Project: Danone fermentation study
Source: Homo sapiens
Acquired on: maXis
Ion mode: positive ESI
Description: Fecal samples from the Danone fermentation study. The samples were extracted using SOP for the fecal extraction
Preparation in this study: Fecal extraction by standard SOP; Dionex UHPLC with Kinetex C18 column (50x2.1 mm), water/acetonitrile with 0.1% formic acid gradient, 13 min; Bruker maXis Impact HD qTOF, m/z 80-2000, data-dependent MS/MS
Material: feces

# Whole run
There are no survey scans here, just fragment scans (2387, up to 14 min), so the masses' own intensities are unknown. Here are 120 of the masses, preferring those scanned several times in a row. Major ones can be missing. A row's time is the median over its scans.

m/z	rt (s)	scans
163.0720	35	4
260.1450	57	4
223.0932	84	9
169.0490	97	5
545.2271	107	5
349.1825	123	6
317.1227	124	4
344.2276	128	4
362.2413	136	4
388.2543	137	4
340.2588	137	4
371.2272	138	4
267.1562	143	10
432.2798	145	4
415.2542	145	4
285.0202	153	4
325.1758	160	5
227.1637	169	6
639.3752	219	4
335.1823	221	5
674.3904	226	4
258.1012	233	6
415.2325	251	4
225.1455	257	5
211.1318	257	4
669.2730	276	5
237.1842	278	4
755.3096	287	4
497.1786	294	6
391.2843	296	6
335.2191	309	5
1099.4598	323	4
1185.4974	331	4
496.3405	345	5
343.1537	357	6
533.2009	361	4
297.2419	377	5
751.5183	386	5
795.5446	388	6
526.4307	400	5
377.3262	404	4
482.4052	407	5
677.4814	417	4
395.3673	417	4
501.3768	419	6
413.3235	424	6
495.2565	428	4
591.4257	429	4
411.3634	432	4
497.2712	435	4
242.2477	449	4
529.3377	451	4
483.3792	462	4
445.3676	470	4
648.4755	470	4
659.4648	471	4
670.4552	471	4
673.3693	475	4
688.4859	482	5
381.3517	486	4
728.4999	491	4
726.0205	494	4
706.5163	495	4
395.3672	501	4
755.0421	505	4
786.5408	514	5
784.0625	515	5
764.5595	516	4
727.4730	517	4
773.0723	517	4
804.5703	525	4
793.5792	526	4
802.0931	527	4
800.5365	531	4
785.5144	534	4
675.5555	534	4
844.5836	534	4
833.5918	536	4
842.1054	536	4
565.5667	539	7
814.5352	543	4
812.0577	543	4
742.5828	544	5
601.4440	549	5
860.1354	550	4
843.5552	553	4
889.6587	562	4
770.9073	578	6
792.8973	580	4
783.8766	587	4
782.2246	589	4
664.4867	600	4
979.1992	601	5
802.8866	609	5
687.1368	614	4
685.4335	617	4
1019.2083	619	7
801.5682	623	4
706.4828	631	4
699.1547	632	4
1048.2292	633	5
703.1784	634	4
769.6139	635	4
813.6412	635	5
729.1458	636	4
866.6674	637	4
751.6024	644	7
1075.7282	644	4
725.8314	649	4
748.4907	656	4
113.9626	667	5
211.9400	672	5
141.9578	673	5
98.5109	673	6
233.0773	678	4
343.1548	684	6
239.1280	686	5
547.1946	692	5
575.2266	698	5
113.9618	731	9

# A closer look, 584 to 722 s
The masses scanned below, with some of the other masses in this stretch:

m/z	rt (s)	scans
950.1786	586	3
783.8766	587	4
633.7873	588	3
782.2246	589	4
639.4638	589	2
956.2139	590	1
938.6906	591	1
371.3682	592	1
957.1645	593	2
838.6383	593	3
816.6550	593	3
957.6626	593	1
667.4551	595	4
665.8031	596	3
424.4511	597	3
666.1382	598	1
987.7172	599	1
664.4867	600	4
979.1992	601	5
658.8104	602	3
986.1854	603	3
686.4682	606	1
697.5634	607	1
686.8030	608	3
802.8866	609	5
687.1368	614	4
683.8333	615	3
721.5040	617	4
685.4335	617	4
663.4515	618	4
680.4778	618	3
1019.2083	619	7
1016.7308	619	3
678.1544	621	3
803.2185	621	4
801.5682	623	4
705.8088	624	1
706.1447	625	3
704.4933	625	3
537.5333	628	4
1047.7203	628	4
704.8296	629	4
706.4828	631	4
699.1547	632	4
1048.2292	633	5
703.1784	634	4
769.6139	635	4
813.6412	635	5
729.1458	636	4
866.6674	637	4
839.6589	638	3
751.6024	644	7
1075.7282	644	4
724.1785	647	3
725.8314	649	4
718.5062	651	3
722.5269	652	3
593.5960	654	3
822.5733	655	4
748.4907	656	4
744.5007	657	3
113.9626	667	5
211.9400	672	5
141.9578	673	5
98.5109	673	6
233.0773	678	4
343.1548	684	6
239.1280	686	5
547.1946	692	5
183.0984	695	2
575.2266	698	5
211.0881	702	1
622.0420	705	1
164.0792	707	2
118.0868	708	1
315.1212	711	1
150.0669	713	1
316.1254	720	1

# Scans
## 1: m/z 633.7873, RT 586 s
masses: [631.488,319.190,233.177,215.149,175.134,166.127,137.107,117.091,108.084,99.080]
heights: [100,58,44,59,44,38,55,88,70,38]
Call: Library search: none. No formula scored well. By mass alone: 137.107 C8H13N2+.

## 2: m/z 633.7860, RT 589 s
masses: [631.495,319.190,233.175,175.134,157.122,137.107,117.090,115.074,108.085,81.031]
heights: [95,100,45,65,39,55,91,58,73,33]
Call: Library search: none. No formula scored well. By mass alone: 137.107 C8H13N2+.

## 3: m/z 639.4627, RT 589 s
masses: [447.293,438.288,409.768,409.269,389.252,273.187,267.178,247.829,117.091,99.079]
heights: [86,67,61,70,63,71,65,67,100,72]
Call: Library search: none. No formula scored well. By mass alone: 117.091 C6H13O2+.

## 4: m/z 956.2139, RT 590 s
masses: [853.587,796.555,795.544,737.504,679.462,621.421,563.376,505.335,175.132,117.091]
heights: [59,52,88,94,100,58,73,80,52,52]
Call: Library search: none. No formula scored well.

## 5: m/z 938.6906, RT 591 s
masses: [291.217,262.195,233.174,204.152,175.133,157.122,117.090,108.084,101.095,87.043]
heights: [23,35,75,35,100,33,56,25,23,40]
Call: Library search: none. No formula scored well. By mass alone: 87.043 C4H7O2+.

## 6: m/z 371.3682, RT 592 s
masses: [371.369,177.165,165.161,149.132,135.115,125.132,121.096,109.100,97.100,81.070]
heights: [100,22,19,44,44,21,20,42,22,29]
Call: Ion formula probably C27H47+.

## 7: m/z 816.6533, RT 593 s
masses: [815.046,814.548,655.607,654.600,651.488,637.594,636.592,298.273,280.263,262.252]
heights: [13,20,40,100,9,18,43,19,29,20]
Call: A weak lead: HexCer 40:1;O4, C46H89NO10, [M+H]+.

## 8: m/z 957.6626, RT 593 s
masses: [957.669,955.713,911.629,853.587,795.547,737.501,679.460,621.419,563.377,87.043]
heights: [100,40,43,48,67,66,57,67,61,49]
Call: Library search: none. No formula scored well.

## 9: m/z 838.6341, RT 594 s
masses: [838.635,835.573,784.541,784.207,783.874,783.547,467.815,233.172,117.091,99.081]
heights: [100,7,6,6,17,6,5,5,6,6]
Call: Appears at about the same time as scan 7, and together they fit one molecule, C46H89NO10, as [M+H]+ there and [M+Na]+ here. The ion is then C46H89NNaO10+.

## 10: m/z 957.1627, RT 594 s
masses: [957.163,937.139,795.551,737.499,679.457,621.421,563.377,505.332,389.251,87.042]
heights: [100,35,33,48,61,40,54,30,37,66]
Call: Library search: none. No formula scored well.

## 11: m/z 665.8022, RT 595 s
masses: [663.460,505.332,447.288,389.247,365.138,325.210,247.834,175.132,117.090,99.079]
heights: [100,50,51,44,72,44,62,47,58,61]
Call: Likely inorganic or metal-containing ion. This scan alone may not settle the call.

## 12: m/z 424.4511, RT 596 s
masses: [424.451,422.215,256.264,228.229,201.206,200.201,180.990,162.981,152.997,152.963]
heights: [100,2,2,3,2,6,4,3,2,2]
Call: Assigned ions: 256.264 C16H34NO+, 200.201 C12H26NO+. Ion formula probably C28H58NO+.

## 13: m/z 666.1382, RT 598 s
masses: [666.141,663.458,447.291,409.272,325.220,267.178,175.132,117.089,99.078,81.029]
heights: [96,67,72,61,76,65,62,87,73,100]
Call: Likely inorganic or metal-containing ion. This scan alone may not settle the call.

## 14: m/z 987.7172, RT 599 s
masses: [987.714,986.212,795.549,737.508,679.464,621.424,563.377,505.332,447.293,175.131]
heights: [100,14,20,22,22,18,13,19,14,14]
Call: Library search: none. No formula scored well.

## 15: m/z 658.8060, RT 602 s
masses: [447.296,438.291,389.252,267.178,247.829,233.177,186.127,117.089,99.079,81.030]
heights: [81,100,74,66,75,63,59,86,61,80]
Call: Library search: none. No formula scored well.

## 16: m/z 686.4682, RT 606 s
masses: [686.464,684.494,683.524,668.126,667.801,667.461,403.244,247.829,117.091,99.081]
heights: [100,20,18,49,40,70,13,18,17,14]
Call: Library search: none. No formula scored well. By mass alone: 117.091 C6H13O2+, 99.081 C6H11O+.

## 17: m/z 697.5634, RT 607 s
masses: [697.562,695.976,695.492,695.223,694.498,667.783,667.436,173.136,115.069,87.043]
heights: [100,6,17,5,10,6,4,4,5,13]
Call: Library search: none. No formula scored well. By mass alone: 87.043 C4H7O2+.

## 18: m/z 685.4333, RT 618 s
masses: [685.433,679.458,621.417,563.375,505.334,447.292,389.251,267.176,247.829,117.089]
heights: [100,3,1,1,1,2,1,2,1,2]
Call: Ion formula probably C42H63NaO4P+. This ion alone may not settle the call.

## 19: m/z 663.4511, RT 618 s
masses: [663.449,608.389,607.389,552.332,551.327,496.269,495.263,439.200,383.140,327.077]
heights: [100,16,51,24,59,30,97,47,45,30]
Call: Neutral losses: C4H8 (butene) to 607.389. Level 2: Tris(2,4-di-tert-butylphenyl)phosphate | C42H63O4P | [M+H]+ | CC(C)(C)c1ccc(OP(=O)(Oc2ccc(C(C)(C)C)cc2C(C)(C)C)Oc2ccc(C(C)(C)C)cc2C(C)(C)C)c(C(C)(C)C)c1

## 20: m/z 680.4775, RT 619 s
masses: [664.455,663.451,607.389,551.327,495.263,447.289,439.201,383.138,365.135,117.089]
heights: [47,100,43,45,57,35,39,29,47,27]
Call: Appears at about the same time as scan 19, and together they fit one molecule, C42H63O4P, as [M+H]+ there and [M+NH4]+ here. That would make the ion C42H67NO4P+.

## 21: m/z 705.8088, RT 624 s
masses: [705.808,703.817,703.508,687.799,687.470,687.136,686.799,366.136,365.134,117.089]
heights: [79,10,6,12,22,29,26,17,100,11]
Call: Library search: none. No formula scored well. Losses from the precursor: H2O to 687.799.

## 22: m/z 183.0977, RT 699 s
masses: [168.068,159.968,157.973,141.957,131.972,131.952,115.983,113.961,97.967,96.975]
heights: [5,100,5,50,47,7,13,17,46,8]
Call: Likely inorganic or metal-containing ion.

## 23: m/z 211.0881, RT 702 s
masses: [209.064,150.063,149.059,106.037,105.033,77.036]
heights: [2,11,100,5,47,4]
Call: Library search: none. Candidate ion formulas, none certain: C11H16O2P+, score 0.10.

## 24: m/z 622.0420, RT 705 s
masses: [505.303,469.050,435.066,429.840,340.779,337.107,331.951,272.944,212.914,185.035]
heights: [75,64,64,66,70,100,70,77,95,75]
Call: Likely inorganic or metal-containing ion.

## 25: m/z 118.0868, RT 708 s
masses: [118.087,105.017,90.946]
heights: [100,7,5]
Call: Ion formula probably C5H12NO2+. This scan alone may not settle the call.

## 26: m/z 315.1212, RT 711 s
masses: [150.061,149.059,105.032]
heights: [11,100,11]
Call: Likely Diethylene glycol dibenzoate, O=C(OCCOCCOC(=O)c1ccccc1)c1ccccc1 or a close isomer (C18H18O5, [M+H]+).
Chance of each structure for C18H18O5 [M+H]+: Diethylene glycol dibenzoate, O=C(OCCOCCOC(=O)c1ccccc1)c1ccccc1, p=0.42; something else, p=0.58

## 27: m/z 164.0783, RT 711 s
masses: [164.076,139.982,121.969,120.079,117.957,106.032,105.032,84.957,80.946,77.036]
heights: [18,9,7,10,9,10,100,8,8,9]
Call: Ion formula probably C10H11O2+. The selected precursor is its M+1 isotope peak.

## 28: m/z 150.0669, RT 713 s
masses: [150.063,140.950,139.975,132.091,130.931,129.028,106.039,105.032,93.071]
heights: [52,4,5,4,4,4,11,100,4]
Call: Ion formula probably C7H8N3O+. This scan alone may not settle the call.
Chance of each structure for C7H7N3O [M+H]+: N-diazenylbenzamide, N=NNC(=O)c1ccccc1, p=0.12; something else, p=0.88

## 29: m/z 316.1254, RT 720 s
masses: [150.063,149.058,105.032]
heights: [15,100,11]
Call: Ion formula probably C18H19O5+. The selected precursor is its M+1 isotope peak.

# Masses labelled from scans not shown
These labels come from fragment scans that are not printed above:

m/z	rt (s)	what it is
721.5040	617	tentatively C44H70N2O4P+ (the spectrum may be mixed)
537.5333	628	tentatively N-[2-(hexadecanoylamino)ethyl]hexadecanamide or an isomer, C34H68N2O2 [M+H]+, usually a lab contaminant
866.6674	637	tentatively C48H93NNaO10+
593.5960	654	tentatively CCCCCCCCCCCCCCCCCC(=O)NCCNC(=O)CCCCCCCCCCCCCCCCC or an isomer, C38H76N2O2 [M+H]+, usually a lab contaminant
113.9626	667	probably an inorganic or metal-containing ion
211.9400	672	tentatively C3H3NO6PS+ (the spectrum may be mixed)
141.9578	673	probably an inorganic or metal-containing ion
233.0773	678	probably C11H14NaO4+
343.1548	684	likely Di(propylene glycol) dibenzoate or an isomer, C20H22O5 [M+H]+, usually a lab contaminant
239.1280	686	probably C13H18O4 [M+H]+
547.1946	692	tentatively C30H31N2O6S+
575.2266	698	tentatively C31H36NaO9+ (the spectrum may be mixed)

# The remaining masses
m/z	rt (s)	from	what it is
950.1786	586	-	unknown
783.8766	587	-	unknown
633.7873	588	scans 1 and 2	unknown
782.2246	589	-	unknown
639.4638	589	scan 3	unknown
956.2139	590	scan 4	unknown
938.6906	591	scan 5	unknown
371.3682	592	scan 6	tentatively C27H47+
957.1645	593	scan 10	unknown
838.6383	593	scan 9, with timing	probably [M+Na]+ of the molecule that gives 816.6550 (tentatively HexCer 40:1;O4)
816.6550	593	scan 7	tentatively HexCer 40:1;O4, C46H89NO10 [M+H]+
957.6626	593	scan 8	unknown
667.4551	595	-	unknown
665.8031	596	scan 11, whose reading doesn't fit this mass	unknown
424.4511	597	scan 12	tentatively C28H58NO+
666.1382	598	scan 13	probably an inorganic or metal-containing ion
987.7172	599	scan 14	unknown
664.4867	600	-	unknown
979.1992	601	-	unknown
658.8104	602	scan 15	unknown
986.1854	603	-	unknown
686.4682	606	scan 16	unknown
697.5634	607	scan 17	unknown
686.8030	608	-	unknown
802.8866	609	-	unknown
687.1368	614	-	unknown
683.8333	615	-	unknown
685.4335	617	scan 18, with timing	probably [M+Na]+ of the molecule that gives 663.4515 (putatively Tris(2,4-di-tert-butylphenyl)phosphate), usually a lab contaminant
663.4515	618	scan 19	putatively Tris(2,4-di-tert-butylphenyl)phosphate, C42H63O4P [M+H]+, usually a lab contaminant
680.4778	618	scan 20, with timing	probably [M+NH4]+ of the molecule that gives 663.4515 (putatively Tris(2,4-di-tert-butylphenyl)phosphate), usually a lab contaminant
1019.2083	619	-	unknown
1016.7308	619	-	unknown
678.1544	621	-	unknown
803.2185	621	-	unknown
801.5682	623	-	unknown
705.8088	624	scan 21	unknown
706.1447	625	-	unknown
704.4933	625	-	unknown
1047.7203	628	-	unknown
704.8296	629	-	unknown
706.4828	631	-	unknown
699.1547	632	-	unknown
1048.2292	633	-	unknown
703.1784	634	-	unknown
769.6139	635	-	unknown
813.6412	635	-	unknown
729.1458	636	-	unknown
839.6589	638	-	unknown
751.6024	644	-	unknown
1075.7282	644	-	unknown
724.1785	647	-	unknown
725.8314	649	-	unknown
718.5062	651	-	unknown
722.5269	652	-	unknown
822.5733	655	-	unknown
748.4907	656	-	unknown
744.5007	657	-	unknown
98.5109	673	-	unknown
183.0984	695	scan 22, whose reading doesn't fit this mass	unknown
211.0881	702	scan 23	unknown
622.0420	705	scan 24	probably an inorganic or metal-containing ion
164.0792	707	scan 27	perhaps an isotope peak of C10H11O2+
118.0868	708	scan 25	tentatively C5H12NO2+
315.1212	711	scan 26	likely Diethylene glycol dibenzoate or an isomer, C18H18O5 [M+H]+, usually a lab contaminant
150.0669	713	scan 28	tentatively C7H8N3O+
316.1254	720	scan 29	perhaps an isotope peak of C18H19O5+

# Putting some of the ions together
- At 593 s, 2 masses probably come from one molecule, tentatively HexCer 40:1;O4 (C46H89NO10): 816.6550 [M+H]+ and 838.6383 [M+Na]+.
- At 618 s, 3 masses probably come from one molecule, putatively Tris(2,4-di-tert-butylphenyl)phosphate (C42H63O4P), usually a lab contaminant: 663.4515 [M+H]+, 685.4335 [M+Na]+ and 680.4778 [M+NH4]+.